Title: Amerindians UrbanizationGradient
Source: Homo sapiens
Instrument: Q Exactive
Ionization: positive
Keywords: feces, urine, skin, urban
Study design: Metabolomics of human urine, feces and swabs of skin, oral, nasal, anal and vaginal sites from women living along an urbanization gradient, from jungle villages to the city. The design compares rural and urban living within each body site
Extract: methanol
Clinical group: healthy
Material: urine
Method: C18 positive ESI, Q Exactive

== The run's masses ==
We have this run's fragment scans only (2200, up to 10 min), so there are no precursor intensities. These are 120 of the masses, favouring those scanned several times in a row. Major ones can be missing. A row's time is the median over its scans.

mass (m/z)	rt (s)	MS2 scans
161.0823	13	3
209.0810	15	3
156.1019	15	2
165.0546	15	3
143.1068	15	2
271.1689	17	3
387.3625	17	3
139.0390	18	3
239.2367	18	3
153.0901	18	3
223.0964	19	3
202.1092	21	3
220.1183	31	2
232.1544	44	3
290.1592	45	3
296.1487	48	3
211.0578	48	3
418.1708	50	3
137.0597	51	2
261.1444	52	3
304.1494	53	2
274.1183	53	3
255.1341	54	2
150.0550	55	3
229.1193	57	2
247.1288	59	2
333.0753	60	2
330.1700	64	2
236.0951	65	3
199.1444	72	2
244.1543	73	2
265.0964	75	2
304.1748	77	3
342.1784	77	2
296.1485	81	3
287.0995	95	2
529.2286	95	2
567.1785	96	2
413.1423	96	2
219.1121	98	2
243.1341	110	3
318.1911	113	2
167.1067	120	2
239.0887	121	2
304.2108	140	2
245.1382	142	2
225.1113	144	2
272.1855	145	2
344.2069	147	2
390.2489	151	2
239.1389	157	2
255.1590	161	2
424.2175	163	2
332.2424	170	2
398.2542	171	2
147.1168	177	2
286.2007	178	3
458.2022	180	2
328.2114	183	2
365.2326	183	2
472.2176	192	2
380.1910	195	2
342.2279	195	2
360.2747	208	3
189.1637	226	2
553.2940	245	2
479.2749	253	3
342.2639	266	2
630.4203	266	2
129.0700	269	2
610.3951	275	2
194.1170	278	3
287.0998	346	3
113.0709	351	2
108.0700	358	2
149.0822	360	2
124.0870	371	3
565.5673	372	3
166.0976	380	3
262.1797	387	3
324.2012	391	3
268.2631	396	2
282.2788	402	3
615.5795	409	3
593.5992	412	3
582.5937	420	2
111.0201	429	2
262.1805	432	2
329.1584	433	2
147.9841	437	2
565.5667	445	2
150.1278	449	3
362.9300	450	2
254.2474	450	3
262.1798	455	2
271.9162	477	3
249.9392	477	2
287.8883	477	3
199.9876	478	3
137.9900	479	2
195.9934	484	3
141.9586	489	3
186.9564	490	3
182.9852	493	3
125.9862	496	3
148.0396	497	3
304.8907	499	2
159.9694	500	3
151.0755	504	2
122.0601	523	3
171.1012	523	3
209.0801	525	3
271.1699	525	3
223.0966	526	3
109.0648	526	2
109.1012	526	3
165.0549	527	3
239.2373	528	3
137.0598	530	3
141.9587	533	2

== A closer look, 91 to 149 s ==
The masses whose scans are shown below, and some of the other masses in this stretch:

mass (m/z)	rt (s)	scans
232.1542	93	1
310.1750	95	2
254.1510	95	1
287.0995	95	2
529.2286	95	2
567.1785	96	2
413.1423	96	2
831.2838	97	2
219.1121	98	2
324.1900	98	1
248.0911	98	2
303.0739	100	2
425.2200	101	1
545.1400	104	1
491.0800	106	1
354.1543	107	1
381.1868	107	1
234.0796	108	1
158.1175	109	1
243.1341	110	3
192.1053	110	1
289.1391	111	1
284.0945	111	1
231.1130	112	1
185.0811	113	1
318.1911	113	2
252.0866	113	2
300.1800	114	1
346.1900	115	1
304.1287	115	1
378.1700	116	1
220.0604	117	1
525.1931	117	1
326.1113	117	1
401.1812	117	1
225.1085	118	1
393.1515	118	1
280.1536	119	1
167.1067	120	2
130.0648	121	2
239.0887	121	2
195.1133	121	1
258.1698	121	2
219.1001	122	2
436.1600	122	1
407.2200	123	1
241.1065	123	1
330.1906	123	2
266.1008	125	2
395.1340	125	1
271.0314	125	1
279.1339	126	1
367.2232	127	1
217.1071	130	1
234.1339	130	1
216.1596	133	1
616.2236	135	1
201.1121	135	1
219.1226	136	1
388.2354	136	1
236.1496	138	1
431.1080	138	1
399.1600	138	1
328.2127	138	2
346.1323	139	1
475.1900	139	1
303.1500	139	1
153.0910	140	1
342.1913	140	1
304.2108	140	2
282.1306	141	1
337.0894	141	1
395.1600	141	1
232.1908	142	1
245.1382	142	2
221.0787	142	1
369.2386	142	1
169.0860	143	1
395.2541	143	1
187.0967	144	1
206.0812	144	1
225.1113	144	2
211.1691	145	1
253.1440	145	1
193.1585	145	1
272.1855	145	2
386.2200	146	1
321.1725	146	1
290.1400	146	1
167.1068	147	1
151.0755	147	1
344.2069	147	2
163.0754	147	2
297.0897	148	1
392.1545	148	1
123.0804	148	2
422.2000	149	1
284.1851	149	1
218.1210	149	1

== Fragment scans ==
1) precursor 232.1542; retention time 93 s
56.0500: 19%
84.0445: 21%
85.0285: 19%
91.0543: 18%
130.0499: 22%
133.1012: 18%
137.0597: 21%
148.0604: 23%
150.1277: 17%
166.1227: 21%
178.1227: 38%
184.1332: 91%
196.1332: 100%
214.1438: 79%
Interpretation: The ion is C11H22NO4+.
Peaks: 56.0500 = C3H6N+ (loss of C8H16O4); 84.0445 = C4H6NO+ (loss of C7H16O3); 85.0285 = C4H5O2+ (loss of C7H17NO2); 91.0543 = C7H7+; 130.0499 = C5H8NO3+ (loss of C6H14O); 133.1012 = C10H13+; 137.0597 = C8H9O2+; 148.0604 = C5H10NO4+ (loss of C6H12); 150.1277 = C10H16N+; 166.1227 = C10H16NO+; 178.1227 = C11H16NO+ (loss of 3 H2O); 184.1332 = C10H18NO2+ (loss of CH4O2); 196.1332 = C11H18NO2+ (loss of 2 H2O); 214.1438 = C11H20NO3+ (loss of H2O)

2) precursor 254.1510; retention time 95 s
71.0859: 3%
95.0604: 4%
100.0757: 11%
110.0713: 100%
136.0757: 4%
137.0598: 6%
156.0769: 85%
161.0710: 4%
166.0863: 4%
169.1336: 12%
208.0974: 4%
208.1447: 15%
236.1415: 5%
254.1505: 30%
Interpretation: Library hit: CCCCCC(=O)NC(Cc1c[nH]cn1)C(=O)O; C12H19N3O3; [M+H]+.
Peaks: 71.0859 = C5H11+ (*CCCCC); 95.0604 = C5H7N2+ (loss of C7H13NO3); 100.0757 = C5H10NO+ (loss of C7H10N2O2); 110.0713 = C5H8N3+ histidine immonium; 136.0757 = C8H10NO+ (loss of C4H10N2O2); 156.0769 = C6H10N3O2+ (*NC(Cc1c[nH]cn1)C(=O)O); 169.1336 = C9H17N2O+ (loss of C3H3NO2); 208.0974 = C11H14NO3+ (loss of CH6N2); 208.1447 = C11H18N3O+ (loss of CH2O2); 254.1505 = C12H20N3O3+ precursor

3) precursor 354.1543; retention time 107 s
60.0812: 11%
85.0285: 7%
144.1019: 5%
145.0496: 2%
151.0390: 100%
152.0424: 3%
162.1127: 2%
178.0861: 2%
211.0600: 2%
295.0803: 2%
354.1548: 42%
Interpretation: The ion is C17H24NO7+.
Peaks: 60.0812 = C3H10N+; 85.0285 = C4H5O2+; 144.1019 = C7H14NO2+; 151.0390 = C8H7O3+; 354.1548 = C17H24NO7+ precursor

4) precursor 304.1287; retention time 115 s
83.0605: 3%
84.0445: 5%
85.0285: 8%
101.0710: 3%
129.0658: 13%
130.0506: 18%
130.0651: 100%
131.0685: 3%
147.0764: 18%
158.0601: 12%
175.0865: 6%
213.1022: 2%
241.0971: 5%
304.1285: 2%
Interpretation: [M+H]+ of C15H17N3O4, probably indol-3-ylacetylglutamine, NC(=O)CCC(NC(=O)Cc1c[nH]c2ccccc12)C(=O)O.
Peaks: 84.0445 = C4H6NO+; 85.0285 = C4H5O2+; 129.0658 = C5H9N2O2+ (loss of C10H9NO2); 130.0506 = C5H8NO3+ (*C(CCC(N)=O)C(=O)O); 130.0651 = C9H8N+ indolylmethyl (quinolinium); 147.0764 = C5H11N2O3+ (*NC(CCC(N)=O)C(=O)O); 158.0601 = C10H8NO+ (*C(=O)Cc1c[nH]c2ccccc12); 175.0865 = C10H11N2O+ (*NC(=O)Cc1c[nH]c2ccccc12); 241.0971 = C14H13N2O2+ (loss of CH5NO2); 304.1285 = C15H18N3O4+ precursor
Candidates for C15H17N3O4 [M+H]+, with the chance of each: 72% indol-3-ylacetylglutamine, NC(=O)CCC(NC(=O)Cc1c[nH]c2ccccc12)C(=O)O; 28% none of these

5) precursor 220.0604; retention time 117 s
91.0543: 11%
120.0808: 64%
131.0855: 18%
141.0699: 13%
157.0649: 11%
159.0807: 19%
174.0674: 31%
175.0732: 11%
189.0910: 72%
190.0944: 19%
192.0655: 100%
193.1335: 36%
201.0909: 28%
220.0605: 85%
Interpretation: Likely formula C11H9NO4 ([M+H]+, ion C11H10NO4+).

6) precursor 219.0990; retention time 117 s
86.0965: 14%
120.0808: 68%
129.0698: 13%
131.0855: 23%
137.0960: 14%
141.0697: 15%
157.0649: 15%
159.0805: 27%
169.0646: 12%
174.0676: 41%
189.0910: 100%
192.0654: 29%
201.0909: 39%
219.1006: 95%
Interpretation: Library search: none. Formula: undetermined. Fragments with one fitting formula: 86.0965 C5H12N+.

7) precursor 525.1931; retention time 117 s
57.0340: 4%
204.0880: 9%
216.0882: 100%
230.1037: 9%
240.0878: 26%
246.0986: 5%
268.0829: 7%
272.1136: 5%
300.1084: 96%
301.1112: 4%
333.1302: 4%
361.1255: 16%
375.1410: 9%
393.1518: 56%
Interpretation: [M+H]+ of C21H28N6O10; best candidate, uncertain: COC(=O)NC(C(=O)OC)C(O)Cc1c(C)nc2n(C)c3c(ncn3C3OC(CO)C(O)C3O)c(=O)n12.
Peaks: 57.0340 = C3H5O+; 204.0880 = C9H10N5O+; 216.0882 = C10H10N5O+; 393.1518 = C16H21N6O6+ (loss of C5H8O4)
Candidates for C21H28N6O10 [M+H]+, with the chance of each: 59% COC(=O)NC(C(=O)OC)C(O)Cc1c(C)nc2n(C)c3c(ncn3C3OC(CO)C(O)C3O)c(=O)n12; 41% none of these

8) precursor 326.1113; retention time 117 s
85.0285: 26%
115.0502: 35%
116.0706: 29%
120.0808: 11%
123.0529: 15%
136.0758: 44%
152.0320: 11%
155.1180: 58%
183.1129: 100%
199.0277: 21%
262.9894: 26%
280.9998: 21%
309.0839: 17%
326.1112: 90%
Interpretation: Comes out with scan 4, and the two masses fit one molecule, C15H17N3O4, as [M+H]+ there and [M+Na]+ here. That would make the ion C15H17N3NaO4+.
Peaks: 85.0285 = C4H5O2+; 115.0502 = C4H7N2O2+; 116.0706 = C5H10NO2+; 120.0808 = C8H10N+; 123.0529 = C4H8N2NaO+; 136.0758 = C8H10NO+ (loss of C7H7N2NaO3); 152.0320 = C5H7NNaO3+ (loss of C10H10N2O); 183.1129 = C9H15N2O2+ (loss of C6H2NNaO2); 309.0839 = C15H14N2NaO4+ (loss of NH3); 326.1112 = C15H17N3NaO4+ precursor
Candidates for C15H17N3O4 [M+Na]+, with the chance of each: 35% indol-3-ylacetylglutamine, NC(=O)CCC(NC(=O)Cc1c[nH]c2ccccc12)C(=O)O; 65% none of these

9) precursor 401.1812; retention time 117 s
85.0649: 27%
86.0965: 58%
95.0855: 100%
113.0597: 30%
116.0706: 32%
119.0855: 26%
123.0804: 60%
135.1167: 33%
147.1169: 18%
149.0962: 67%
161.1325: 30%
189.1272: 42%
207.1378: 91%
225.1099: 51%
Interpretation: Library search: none. Tentative formulas, best first: C20H25N4O5+ 0.26. Fragments with one fitting formula: 161.1325 C12H17+, 147.1169 C11H15+, 135.1167 C10H15+, 119.0855 C9H11+, 116.0706 C5H10NO2+, 95.0855 C7H11+, 86.0965 C5H12N+, 85.0649 C5H9O+. Commonly read as 86.0965 (leucine or isoleucine immonium), though other structures fit.

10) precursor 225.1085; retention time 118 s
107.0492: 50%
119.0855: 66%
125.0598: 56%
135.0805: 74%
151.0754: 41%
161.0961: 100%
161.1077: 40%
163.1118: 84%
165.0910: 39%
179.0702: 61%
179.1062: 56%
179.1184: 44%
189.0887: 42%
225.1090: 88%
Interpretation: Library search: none. Formula: undetermined. Precursor loses 2 H2O to 189.0887.

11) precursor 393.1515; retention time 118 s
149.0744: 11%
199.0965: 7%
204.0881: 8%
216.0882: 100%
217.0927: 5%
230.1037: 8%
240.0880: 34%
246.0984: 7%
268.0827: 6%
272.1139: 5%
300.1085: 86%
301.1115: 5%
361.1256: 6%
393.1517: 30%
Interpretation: [M+H]+ of C16H20N6O6; best candidate, uncertain: COC(=O)NC(C(=O)OC)C(O)Cc1c(C)nc2n(C)c3nc[nH]c3c(=O)n12.
Peaks: 199.0965 = C10H15O4+ (loss of C6H6N6O2); 204.0881 = C9H10N5O+ (loss of C7H11NO5); 216.0882 = C10H10N5O+ (loss of C6H11NO5); 230.1037 = C11H12N5O+ (loss of C5H9NO5); 300.1085 = C14H14N5O3+ (loss of C2H7NO3); 361.1256 = C15H17N6O5+ (loss of CH4O); 393.1517 = C16H21N6O6+ precursor
Candidates for C16H20N6O6 [M+H]+, with the chance of each: 66% COC(=O)NC(C(=O)OC)C(O)Cc1c(C)nc2n(C)c3nc[nH]c3c(=O)n12; 3% COC(=O)NC(CC(O)c1c(C)nc2n(C)c3nc[nH]c3c(=O)n12)C(=O)OC (in silico); 31% none of these

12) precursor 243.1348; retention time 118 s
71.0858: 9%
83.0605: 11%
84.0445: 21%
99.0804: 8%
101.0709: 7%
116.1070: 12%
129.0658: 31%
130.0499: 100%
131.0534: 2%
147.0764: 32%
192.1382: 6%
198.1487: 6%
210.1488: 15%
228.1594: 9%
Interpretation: Likely formula C11H18N2O4 ([M+H]+, ion C11H19N2O4+). Likely class: Carboxylic acids and derivatives.
Peaks: 71.0858 = C5H11+ (loss of C6H8N2O4); 83.0605 = C4H7N2+ (loss of C7H12O4); 84.0445 = C4H6NO+ (loss of C7H13NO3); 99.0804 = C6H11O+ (loss of C5H8N2O3); 101.0709 = C4H9N2O+ (loss of C7H10O3); 116.1070 = C6H14NO+ (loss of C5H5NO3); 129.0658 = C5H9N2O2+ (loss of C6H10O2); 130.0499 = C5H8NO3+ (loss of C6H11NO); 147.0764 = C5H11N2O3+ (loss of C6H8O)

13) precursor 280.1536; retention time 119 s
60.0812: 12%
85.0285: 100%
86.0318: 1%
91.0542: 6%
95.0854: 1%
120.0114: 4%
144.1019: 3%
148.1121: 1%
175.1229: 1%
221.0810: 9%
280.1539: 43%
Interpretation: Phenylacetyl-carnitine, C15H22NO4, [M]+, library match (level 2). SMILES C[N+](C)(C)CC(CC(=O)O)OC(=O)Cc1ccccc1.
Peaks: 60.0812 = C3H10N+ protonated trimethylamine; 85.0285 = C4H5O2+ acylcarnitine marker; 91.0542 = C7H7+ benzyl/tropylium; 144.1019 = C7H14NO2+ (loss of C8H8O2); 221.0810 = C12H13O4+ (*CC(CC(=O)O)OC(=O)Cc1ccccc1); 280.1539 = C15H22NO4+ precursor

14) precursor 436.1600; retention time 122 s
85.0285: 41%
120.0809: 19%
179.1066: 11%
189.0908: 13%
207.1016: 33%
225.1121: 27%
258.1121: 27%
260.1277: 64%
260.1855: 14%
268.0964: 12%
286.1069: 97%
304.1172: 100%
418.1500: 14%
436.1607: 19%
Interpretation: The ion is C21H26NO9+.
Peaks: 85.0285 = C4H5O2+; 120.0809 = C8H10N+; 179.1066 = C11H15O2+; 189.0908 = C12H13O2+; 207.1016 = C12H15O3+; 225.1121 = C12H17O4+; 258.1121 = C15H16NO3+ (loss of C6H10O6); 260.1277 = C15H18NO3+ (loss of C6H8O6); 268.0964 = C16H14NO3+ (loss of C5H12O6); 286.1069 = C16H16NO4+ (loss of C5H10O5); 304.1172 = C16H18NO5+ (loss of C5H8O4); 418.1500 = C21H24NO8+ (loss of H2O); 436.1607 = C21H26NO9+ precursor

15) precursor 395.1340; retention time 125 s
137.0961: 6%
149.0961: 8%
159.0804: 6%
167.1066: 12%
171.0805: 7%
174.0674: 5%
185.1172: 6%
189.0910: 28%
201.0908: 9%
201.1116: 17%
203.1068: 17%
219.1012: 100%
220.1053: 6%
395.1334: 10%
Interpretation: Level 4: C19H23O9+.
Peaks: 137.0961 = C9H13O+; 149.0961 = C10H13O+; 159.0804 = C11H11O+; 167.1066 = C10H15O2+; 171.0805 = C12H11O+; 185.1172 = C10H17O3+; 189.0910 = C12H13O2+; 201.0908 = C13H13O2+ (loss of C6H10O7); 201.1116 = C10H17O4+ (loss of C9H6O5); 203.1068 = C13H15O2+ (loss of C6H8O7); 219.1012 = C13H15O3+ (loss of C6H8O6); 395.1334 = C19H23O9+ precursor

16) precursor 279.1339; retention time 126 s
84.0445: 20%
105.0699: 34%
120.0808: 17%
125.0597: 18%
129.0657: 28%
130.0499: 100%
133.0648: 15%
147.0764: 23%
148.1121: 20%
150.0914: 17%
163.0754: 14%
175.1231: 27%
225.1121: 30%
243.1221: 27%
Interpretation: Likely formula C14H18N2O4 ([M+H]+, ion C14H19N2O4+).
Peaks: 84.0445 = C4H6NO+ (loss of C10H13NO3); 105.0699 = C8H9+ (loss of C6H10N2O4); 120.0808 = C8H10N+ (loss of C6H9NO4); 125.0597 = C7H9O2+ (loss of C7H10N2O2); 129.0657 = C5H9N2O2+ (loss of C9H10O2); 130.0499 = C5H8NO3+ (loss of C9H11NO); 133.0648 = C9H9O+ (loss of C5H10N2O3); 147.0764 = C5H11N2O3+ (loss of C9H8O); 148.1121 = C10H14N+ (loss of C4H5NO4); 150.0914 = C9H12NO+ (loss of C5H7NO3); 163.0754 = C10H11O2+ (loss of C4H8N2O2); 175.1231 = C11H15N2+ (loss of C3H4O4); 225.1121 = C12H17O4+ (loss of C2H2N2)

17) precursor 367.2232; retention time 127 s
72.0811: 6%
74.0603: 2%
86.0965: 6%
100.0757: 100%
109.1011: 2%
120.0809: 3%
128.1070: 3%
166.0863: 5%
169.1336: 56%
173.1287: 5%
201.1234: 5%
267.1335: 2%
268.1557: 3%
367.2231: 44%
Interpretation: Precursor ion composition C19H31N2O5+; no structure assigned.
Peaks: 72.0811 = C4H10N+; 86.0965 = C5H12N+; 100.0757 = C5H10NO+; 166.0863 = C9H12NO2+; 169.1336 = C9H17N2O+ (loss of C10H14O4); 173.1287 = C8H17N2O2+ (loss of C11H14O3); 201.1234 = C9H17N2O3+ (loss of C10H14O2); 367.2231 = C19H31N2O5+ precursor

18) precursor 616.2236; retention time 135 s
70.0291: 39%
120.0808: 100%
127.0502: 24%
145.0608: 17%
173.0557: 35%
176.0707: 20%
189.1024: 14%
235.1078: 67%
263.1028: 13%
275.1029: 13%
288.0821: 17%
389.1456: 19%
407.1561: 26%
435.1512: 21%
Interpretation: Likely formula C28H33N5O11 ([M+H]+, ion C28H34N5O11+). A better scan would help confirm this.
Peaks: 70.0291 = C3H4NO+; 120.0808 = C8H10N+; 127.0502 = C5H7N2O2+; 145.0608 = C5H9N2O3+; 173.0557 = C6H9N2O4+; 176.0707 = C10H10NO2+; 189.1024 = C11H13N2O+; 235.1078 = C12H15N2O3+; 263.1028 = C13H15N2O4+; 275.1029 = C14H15N2O4+; 435.1512 = C19H23N4O8+ (loss of C9H11NO3)
Candidates for C28H33N5O11 [M+H]+, with the chance of each: 15% NC(CC(=O)O)C(=O)NCC(=O)NC(CC(=O)O)C(=O)NC(Cc1ccccc1)C(=O)NC(Cc1ccc(O)cc1)C(=O)O (in silico); 85% none of these

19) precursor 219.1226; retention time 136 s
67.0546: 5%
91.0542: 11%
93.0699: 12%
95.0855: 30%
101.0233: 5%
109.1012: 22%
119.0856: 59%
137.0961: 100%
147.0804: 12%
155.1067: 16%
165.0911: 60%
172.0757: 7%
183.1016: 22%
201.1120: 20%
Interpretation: [M+H]+ of C10H18O5; a weak lead is 4-hydroxydecanedioic acid, O=C(O)CCCCCC(O)CCC(=O)O or something close to it.
Peaks: 67.0546 = C5H7+ (loss of C5H12O5); 91.0542 = C7H7+; 93.0699 = C7H9+; 95.0855 = C7H11+ (loss of C3H8O5); 101.0233 = C4H5O3+ (loss of C6H14O2); 109.1012 = C8H13+ (loss of C2H6O5); 119.0856 = C9H11+; 137.0961 = C9H13O+; 147.0804 = C10H11O+; 155.1067 = C9H15O2+ (loss of CH2O2 + H2O); 165.0911 = C10H13O2+ (loss of 3 H2O); 183.1016 = C10H15O3+ (loss of 2 H2O); 201.1120 = C10H17O4+ (loss of H2O)

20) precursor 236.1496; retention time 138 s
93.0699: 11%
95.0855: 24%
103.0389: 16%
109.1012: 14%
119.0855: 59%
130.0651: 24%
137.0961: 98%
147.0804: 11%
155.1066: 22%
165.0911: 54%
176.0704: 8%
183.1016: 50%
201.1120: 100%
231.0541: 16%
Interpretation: Elutes with scan 19, and the two masses fit one molecule, C10H18O5, as [M+H]+ there and [M+NH4]+ here. The ion is then C10H22NO5+.
Peaks: 93.0699 = C7H9+; 95.0855 = C7H11+; 103.0389 = C4H7O3+ (loss of C6H15NO2); 109.1012 = C8H13+; 119.0855 = C9H11+; 137.0961 = C9H13O+; 147.0804 = C10H11O+; 155.1066 = C9H15O2+; 165.0911 = C10H13O2+; 183.1016 = C10H15O3+ (loss of 2 H2O + NH3); 201.1120 = C10H17O4+ (loss of H2O + NH3)
Candidates for C10H18O5 [M+NH4]+, with the chance of each: 20% Hydroxysebacic acid, O=C(O)CCCCCCC(O)CC(=O)O; 4% 4-hydroxydecanedioic acid, O=C(O)CCCCCC(O)CCC(=O)O; 76% none of these

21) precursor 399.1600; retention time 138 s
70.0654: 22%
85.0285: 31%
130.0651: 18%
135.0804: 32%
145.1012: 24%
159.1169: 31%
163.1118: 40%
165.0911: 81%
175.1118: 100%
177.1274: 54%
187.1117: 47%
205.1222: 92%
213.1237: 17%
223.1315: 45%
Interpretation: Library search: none. Tentative formulas, best first: C14H27N2O11+ 0.26. Fragments with one fitting formula: 159.1169 C12H15+, 145.1012 C11H13+, 130.0651 C9H8N+, 85.0285 C4H5O2+, 70.0654 C4H8N+. Commonly read as 130.0651 (indole methylene), 70.0654 (proline immonium), though other structures fit.

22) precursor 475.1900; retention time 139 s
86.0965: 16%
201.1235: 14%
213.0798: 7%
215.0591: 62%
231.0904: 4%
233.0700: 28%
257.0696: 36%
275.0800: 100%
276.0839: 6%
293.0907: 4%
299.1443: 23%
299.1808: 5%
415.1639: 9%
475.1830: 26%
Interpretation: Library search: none. Tentative formulas, best first: C24H31N2O6S+ 0.31. Fragments with one fitting formula: 86.0965 C5H12N+. Commonly read as 86.0965 (leucine or isoleucine immonium), though other structures fit.

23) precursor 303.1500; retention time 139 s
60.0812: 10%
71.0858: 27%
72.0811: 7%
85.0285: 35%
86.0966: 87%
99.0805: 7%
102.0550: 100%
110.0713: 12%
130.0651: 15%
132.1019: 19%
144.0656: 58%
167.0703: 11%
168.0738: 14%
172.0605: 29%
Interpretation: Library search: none. Formula: undetermined. Fragments with one fitting formula: 144.0656 C6H10NO3+, 130.0651 C9H8N+, 110.0713 C5H8N3+, 102.0550 C4H8NO2+, 99.0805 C6H11O+, 86.0966 C5H12N+, 85.0285 C4H5O2+, 72.0811 C4H10N+, 71.0858 C5H11+, 60.0812 C3H10N+. Commonly read as 86.0966 (leucine or isoleucine immonium), 85.0285 (the acylcarnitine marker), though other structures fit.

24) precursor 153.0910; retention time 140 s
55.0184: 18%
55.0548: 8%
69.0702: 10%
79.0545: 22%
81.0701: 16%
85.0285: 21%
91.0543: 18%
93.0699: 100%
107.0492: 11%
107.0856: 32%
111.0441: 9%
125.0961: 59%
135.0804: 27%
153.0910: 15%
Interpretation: The ion is C9H13O2+.
Peaks: 55.0184 = C3H3O+ (loss of C6H10O); 55.0548 = C4H7+ (loss of C5H6O2); 69.0702 = C5H9+ (loss of C4H4O2); 79.0545 = C6H7+ (loss of C3H6O2); 81.0701 = C6H9+ (loss of C3H4O2); 85.0285 = C4H5O2+ (loss of C5H8); 91.0543 = C7H7+ (loss of C2H6O2); 93.0699 = C7H9+ (loss of C2H4O2); 107.0492 = C7H7O+ (loss of C2H6O); 107.0856 = C8H11+ (loss of CH2O2); 111.0441 = C6H7O2+ (loss of C3H6); 125.0961 = C8H13O+ (loss of CO); 135.0804 = C9H11O+ (loss of H2O); 153.0910 = C9H13O2+ precursor

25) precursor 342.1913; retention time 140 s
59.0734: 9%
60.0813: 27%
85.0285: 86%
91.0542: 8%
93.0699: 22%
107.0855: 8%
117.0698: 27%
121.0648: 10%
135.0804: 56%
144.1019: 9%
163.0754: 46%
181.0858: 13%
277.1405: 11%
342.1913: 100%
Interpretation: Lipid: CAR 10:3;O2 (C17H27NO6, [M+H]+). The places of the oxygens and of any double bond are not determined.
Peaks: 60.0813 = C3H10N+; 85.0285 = C4H5O2+; 91.0542 = C7H7+; 93.0699 = C7H9+; 107.0855 = C8H11+; 117.0698 = C9H9+; 121.0648 = C8H9O+; 135.0804 = C9H11O+; 144.1019 = C7H14NO2+ (loss of C10H14O4); 163.0754 = C10H11O2+ (loss of C7H17NO4); 181.0858 = C10H13O3+ (loss of C7H15NO3); 342.1913 = C17H28NO6+ precursor

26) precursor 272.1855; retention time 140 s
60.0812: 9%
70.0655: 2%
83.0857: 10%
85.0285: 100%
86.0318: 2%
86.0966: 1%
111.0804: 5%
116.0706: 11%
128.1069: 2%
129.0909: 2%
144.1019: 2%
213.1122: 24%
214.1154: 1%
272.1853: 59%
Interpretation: Lipid: CAR 7:1 (C14H25NO4, [M+H]+).
Peaks: 60.0812 = C3H10N+; 83.0857 = C6H11+ (loss of C8H15NO4); 85.0285 = C4H5O2+ (loss of C10H21NO2); 111.0804 = C7H11O+ (loss of C7H15NO3); 116.0706 = C5H10NO2+ (loss of C9H16O2); 213.1122 = C11H17O4+ (loss of C3H9N); 272.1853 = C14H26NO4+ precursor

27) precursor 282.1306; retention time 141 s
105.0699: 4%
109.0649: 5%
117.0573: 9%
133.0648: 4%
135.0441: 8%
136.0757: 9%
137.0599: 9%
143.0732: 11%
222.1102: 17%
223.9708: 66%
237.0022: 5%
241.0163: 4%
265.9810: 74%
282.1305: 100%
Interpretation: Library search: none. Formula: undetermined. Precursor loses C2H4O2 to 222.1102. Fragments with one fitting formula: 109.0649 C7H9O+, 105.0699 C8H9+.

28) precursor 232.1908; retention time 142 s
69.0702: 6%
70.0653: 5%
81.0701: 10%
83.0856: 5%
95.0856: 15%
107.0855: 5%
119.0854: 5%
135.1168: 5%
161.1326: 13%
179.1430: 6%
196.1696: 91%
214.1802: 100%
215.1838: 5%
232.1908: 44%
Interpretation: Likely formula C12H25NO3 ([M+H]+, ion C12H26NO3+).
Peaks: 69.0702 = C5H9+ (loss of C7H17NO3); 70.0653 = C4H8N+ (loss of C8H18O3); 81.0701 = C6H9+; 83.0856 = C6H11+ (loss of C6H15NO3); 95.0856 = C7H11+; 107.0855 = C8H11+; 119.0854 = C9H11+; 135.1168 = C10H15+; 161.1326 = C12H17+; 179.1430 = C12H19O+ (loss of 2 H2O + NH3); 196.1696 = C12H22NO+ (loss of 2 H2O); 214.1802 = C12H24NO2+ (loss of H2O); 232.1908 = C12H26NO3+ precursor

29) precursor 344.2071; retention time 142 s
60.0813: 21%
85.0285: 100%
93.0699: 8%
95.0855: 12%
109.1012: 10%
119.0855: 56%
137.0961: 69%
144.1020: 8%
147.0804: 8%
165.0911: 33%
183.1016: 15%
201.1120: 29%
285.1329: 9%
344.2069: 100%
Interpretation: acylcarnitine; CAR 10:2;O2; C17H29NO6; [M+H]+.
Peaks: 60.0813 = C3H10N+; 85.0285 = C4H5O2+; 93.0699 = C7H9+; 95.0855 = C7H11+; 109.1012 = C8H13+; 119.0855 = C9H11+; 137.0961 = C9H13O+; 144.1020 = C7H14NO2+; 147.0804 = C10H11O+; 165.0911 = C10H13O2+ (loss of C7H17NO4); 183.1016 = C10H15O3+ (loss of C7H15NO3); 201.1120 = C10H17O4+ (loss of C7H13NO2); 285.1329 = C14H21O6+ (loss of C3H9N); 344.2069 = C17H30NO6+ precursor

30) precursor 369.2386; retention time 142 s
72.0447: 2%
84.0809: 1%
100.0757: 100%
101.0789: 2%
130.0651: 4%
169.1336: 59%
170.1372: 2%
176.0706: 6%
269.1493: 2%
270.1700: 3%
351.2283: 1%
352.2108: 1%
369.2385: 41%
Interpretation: Best ion formula, uncertain: C19H33N2O5+.
Peaks: 100.0757 = C5H10NO+; 169.1336 = C9H17N2O+; 176.0706 = C10H10NO2+; 369.2385 = C19H33N2O5+ precursor

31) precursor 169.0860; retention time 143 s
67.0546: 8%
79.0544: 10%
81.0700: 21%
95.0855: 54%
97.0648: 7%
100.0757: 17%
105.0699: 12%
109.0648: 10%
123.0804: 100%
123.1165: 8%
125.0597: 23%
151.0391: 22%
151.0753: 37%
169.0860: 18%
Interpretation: The ion is C9H13O3+.
Peaks: 67.0546 = C5H7+ (loss of C4H6O3); 79.0544 = C6H7+ (loss of C3H6O3); 81.0700 = C6H9+ (loss of C3H4O3); 95.0855 = C7H11+ (loss of C2H2O3); 97.0648 = C6H9O+ (loss of C3H4O2); 105.0699 = C8H9+ (loss of CH2O2 + H2O); 109.0648 = C7H9O+ (loss of C2H4O2); 123.0804 = C8H11O+ (loss of CH2O2); 125.0597 = C7H9O2+ (loss of C2H4O); 151.0753 = C9H11O2+ (loss of H2O); 169.0860 = C9H13O3+ precursor

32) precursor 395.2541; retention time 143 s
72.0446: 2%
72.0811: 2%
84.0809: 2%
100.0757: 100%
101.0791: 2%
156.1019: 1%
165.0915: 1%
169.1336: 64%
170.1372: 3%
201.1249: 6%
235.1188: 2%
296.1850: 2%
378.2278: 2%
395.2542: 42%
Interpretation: The ion is best explained as C21H35N2O5+.
Peaks: 100.0757 = C5H10NO+; 169.1336 = C9H17N2O+; 395.2542 = C21H35N2O5+ precursor

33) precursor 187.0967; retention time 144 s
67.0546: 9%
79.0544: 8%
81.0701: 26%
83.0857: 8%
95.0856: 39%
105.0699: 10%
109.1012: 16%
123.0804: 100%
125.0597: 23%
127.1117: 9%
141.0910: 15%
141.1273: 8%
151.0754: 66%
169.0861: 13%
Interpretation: Likely formula C9H14O4 ([M+H]+, ion C9H15O4+).
Peaks: 67.0546 = C5H7+ (loss of C4H8O4); 79.0544 = C6H7+ (loss of C3H8O4); 81.0701 = C6H9+ (loss of C3H6O4); 83.0857 = C6H11+ (loss of C3H4O4); 95.0856 = C7H11+ (loss of C2H4O4); 105.0699 = C8H9+; 109.1012 = C8H13+ (loss of CH2O4); 123.0804 = C8H11O+ (loss of CH2O2 + H2O); 125.0597 = C7H9O2+ (loss of C2H6O2); 141.0910 = C8H13O2+ (loss of CH2O2); 151.0754 = C9H11O2+ (loss of 2 H2O); 169.0861 = C9H13O3+ (loss of H2O)

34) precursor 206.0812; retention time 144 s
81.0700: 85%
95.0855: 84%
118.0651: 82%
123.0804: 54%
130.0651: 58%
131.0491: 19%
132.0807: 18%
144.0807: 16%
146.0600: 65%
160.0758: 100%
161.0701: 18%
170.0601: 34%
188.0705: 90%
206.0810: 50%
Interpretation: Formula C11H11NO3, ion [M+H]+. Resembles Indolelactic acid (O=C(O)C(O)Cc1c[nH]c2ccccc12) but not peak for peak; possibly an isomer.
Peaks: 118.0651 = C8H8N+ (loss of C3H4O3); 130.0651 = C9H8N+ (loss of C2H4O3); 132.0807 = C9H10N+ (loss of C2H2O3); 144.0807 = C10H10N+ (loss of CH2O3); 146.0600 = C9H8NO+ (loss of C2H4O2); 160.0758 = C10H10NO+ (loss of CH2O2); 170.0601 = C11H8NO+ (loss of 2 H2O); 188.0705 = C11H10NO2+ (loss of H2O); 206.0810 = C11H12NO3+ precursor

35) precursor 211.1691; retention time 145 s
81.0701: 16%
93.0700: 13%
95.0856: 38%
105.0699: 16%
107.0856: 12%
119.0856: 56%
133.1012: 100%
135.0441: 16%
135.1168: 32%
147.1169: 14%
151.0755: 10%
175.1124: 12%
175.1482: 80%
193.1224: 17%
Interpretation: Likely formula C13H22O2 ([M+H]+, ion C13H23O2+).
Peaks: 81.0701 = C6H9+ (loss of C7H14O2); 93.0700 = C7H9+ (loss of C6H14O2); 95.0856 = C7H11+ (loss of C6H12O2); 105.0699 = C8H9+; 107.0856 = C8H11+ (loss of C5H12O2); 133.1012 = C10H13+; 135.1168 = C10H15+ (loss of C3H8O2); 147.1169 = C11H15+; 175.1482 = C13H19+ (loss of 2 H2O)

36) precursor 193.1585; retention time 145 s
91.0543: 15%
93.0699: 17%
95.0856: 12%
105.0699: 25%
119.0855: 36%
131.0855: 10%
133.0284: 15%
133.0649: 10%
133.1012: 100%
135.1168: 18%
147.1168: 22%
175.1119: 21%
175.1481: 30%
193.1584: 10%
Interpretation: Appears at about the same time as scan 35, and the two masses fit one molecule, C13H22O2, as [M+H]+ there and [M+H-H2O]+ here. So this ion is probably C13H21O+.
Peaks: 91.0543 = C7H7+ (loss of C6H14O); 93.0699 = C7H9+ (loss of C6H12O); 95.0856 = C7H11+ (loss of C6H10O); 105.0699 = C8H9+ (loss of C5H12O); 119.0855 = C9H11+ (loss of C4H10O); 131.0855 = C10H11+; 133.1012 = C10H13+ (loss of C3H8O); 135.1168 = C10H15+ (loss of C3H6O); 147.1168 = C11H15+ (loss of C2H6O); 175.1481 = C13H19+ (loss of H2O); 193.1584 = C13H21O+ precursor

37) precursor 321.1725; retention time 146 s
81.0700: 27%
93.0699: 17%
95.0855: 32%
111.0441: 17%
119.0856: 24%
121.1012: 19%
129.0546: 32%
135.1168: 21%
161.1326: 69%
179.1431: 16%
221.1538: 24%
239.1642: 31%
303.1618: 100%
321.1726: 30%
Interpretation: C15H29O5S+ fits the precursor's mass; [M+H]+ of C15H28O5S. Structure not assigned.
Peaks: 81.0700 = C6H9+; 93.0699 = C7H9+; 95.0855 = C7H11+; 111.0441 = C6H7O2+; 119.0856 = C9H11+; 121.1012 = C9H13+; 129.0546 = C6H9O3+ (loss of C9H20O2S); 135.1168 = C10H15+; 161.1326 = C12H17+; 179.1431 = C12H19O+; 221.1538 = C14H21O2+; 239.1642 = C14H23O3+; 303.1618 = C15H27O4S+ (loss of H2O); 321.1726 = C15H29O5S+ precursor

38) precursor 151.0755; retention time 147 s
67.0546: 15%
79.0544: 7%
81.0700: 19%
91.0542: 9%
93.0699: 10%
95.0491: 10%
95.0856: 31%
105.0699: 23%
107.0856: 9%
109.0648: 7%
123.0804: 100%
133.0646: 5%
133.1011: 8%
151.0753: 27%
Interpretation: Appears at about the same time as scan 33, and the two masses fit one molecule, C9H14O4, as [M+H]+ there and [M+H-2H2O]+ here. That would make the ion C9H11O2+.
Peaks: 67.0546 = C5H7+ (loss of C4H4O2); 79.0544 = C6H7+ (loss of C3H4O2); 81.0700 = C6H9+ (loss of C3H2O2); 91.0542 = C7H7+ (loss of C2H4O2); 93.0699 = C7H9+ (loss of C2H2O2); 95.0491 = C6H7O+ (loss of C3H4O); 95.0856 = C7H11+ (loss of C2O2); 105.0699 = C8H9+ (loss of CH2O2); 107.0856 = C8H11+ (loss of CO2); 109.0648 = C7H9O+ (loss of C2H2O); 123.0804 = C8H11O+ (loss of CO); 133.0646 = C9H9O+ (loss of H2O); 151.0753 = C9H11O2+ precursor

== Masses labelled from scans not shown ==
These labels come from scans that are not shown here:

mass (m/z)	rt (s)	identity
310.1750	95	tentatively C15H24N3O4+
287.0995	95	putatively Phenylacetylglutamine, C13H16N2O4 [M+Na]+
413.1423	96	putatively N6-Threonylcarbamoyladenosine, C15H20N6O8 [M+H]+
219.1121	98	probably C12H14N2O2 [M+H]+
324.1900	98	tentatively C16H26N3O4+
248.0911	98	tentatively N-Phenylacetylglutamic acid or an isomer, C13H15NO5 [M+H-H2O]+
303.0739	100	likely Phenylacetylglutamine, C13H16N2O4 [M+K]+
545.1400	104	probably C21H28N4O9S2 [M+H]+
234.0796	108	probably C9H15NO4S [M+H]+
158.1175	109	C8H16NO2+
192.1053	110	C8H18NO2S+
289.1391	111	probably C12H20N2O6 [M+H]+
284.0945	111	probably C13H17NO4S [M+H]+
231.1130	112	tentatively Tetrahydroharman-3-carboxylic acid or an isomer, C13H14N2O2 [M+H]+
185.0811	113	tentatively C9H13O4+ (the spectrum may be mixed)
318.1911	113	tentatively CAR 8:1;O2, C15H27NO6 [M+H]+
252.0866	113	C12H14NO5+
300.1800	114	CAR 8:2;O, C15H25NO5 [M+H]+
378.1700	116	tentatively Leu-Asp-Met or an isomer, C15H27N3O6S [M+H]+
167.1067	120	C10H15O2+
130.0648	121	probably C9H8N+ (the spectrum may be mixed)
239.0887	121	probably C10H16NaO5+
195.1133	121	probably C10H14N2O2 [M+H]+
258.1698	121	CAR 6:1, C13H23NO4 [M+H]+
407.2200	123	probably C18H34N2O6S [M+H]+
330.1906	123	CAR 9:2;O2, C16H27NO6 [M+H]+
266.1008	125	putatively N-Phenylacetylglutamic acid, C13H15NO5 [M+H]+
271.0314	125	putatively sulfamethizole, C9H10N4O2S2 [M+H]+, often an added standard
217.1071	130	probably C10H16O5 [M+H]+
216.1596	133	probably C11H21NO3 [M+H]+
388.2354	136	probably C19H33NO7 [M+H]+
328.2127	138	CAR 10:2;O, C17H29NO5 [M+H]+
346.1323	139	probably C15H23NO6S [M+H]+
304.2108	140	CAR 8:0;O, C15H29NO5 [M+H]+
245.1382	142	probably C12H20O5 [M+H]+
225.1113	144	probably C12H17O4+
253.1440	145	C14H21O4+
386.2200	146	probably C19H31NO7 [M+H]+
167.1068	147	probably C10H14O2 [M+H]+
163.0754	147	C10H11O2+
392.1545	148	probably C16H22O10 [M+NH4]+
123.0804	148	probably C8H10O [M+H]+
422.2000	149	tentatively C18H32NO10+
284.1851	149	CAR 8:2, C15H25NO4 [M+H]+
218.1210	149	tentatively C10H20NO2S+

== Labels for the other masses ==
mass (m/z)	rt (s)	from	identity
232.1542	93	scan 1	C11H22NO4+
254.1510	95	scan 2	putatively CCCCCC(=O)NC(Cc1c[nH]cn1)C(=O)O, C12H19N3O3 [M+H]+
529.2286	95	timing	probably [2M+H]+ of the molecule that gives 287.0995 (putatively Phenylacetylglutamine)
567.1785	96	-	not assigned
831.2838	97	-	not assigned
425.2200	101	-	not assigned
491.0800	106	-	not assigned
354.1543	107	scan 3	C17H24NO7+
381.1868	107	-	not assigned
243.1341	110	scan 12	probably C11H18N2O4 [M+H]+
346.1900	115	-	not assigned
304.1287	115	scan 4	likely indol-3-ylacetylglutamine, C15H17N3O4 [M+H]+
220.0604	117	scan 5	probably C11H9NO4 [M+H]+
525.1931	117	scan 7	tentatively COC(=O)NC(C(=O)OC)C(O)Cc1c(C)nc2n(C)c3c(ncn3C3OC(CO)C(O)C3O)c(=O)n12, C21H28N6O10 [M+H]+
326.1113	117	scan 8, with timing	probably [M+Na]+ of the molecule that gives 304.1287 (likely indol-3-ylacetylglutamine)
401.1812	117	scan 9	not assigned
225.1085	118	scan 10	not assigned
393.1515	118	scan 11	tentatively COC(=O)NC(C(=O)OC)C(O)Cc1c(C)nc2n(C)c3nc[nH]c3c(=O)n12, C16H20N6O6 [M+H]+
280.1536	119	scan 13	putatively Phenylacetyl-carnitine, C15H22NO4 [M]+
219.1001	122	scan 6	not assigned
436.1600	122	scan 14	C21H26NO9+
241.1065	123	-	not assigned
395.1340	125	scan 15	C19H23O9+
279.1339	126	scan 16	probably C14H18N2O4 [M+H]+
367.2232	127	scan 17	C19H31N2O5+
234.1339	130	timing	probably [M+NH4]+ of the molecule that gives 217.1071 (C10H16O5)
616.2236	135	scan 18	probably C28H33N5O11 [M+H]+
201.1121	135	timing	probably [M+H-H2O]+ of the molecule that gives 219.1226 (tentatively 4-hydroxydecanedioic acid or an isomer)
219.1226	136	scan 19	tentatively 4-hydroxydecanedioic acid or an isomer, C10H18O5 [M+H]+
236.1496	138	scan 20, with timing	probably [M+NH4]+ of the molecule that gives 219.1226 (tentatively 4-hydroxydecanedioic acid or an isomer)
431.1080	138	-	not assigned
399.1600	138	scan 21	not assigned
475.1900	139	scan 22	not assigned
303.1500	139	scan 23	not assigned
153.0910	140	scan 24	C9H13O2+
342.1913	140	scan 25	CAR 10:3;O2, C17H27NO6 [M+H]+
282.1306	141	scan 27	not assigned
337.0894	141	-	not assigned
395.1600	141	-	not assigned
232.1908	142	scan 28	probably C12H25NO3 [M+H]+
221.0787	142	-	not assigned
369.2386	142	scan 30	tentatively C19H33N2O5+
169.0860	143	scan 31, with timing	probably [M+H-H2O]+ of the molecule that gives 187.0967 (C9H14O4)
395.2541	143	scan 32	C21H35N2O5+
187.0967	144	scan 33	probably C9H14O4 [M+H]+
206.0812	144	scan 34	tentatively Indolelactic acid or an isomer, C11H11NO3 [M+H]+
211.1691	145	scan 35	probably C13H22O2 [M+H]+
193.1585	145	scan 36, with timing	probably [M+H-H2O]+ of the molecule that gives 211.1691 (C13H22O2)
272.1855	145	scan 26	CAR 7:1, C14H25NO4 [M+H]+
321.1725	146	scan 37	probably C15H28O5S [M+H]+
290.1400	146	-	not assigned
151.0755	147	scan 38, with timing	probably [M+H-2H2O]+ of the molecule that gives 187.0967 (C9H14O4)
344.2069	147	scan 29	CAR 10:2;O2, C17H29NO6 [M+H]+
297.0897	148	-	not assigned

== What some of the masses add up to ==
- At 95 s, 2 masses probably come from one molecule, putatively Phenylacetylglutamine (C13H16N2O4): 287.0995 [M+Na]+ and 529.2286 [2M+H]+.
- At 115 s, 2 masses probably come from one molecule, likely indol-3-ylacetylglutamine (C15H17N3O4): 304.1287 [M+H]+ and 326.1113 [M+Na]+.
- At 130 s, 2 masses probably come from one molecule, C10H16O5: 217.1071 [M+H]+ and 234.1339 [M+NH4]+.
- At 136 s, 3 masses probably come from one molecule, tentatively 4-hydroxydecanedioic acid or an isomer (C10H18O5): 219.1226 [M+H]+, 236.1496 [M+NH4]+ and 201.1121 [M+H-H2O]+.
- At 144 s, 3 masses probably come from one molecule, C9H14O4: 187.0967 [M+H]+, 169.0860 [M+H-H2O]+ and 151.0755 [M+H-2H2O]+.
- At 145 s, 2 masses probably come from one molecule, C13H22O2: 211.1691 [M+H]+ and 193.1585 [M+H-H2O]+.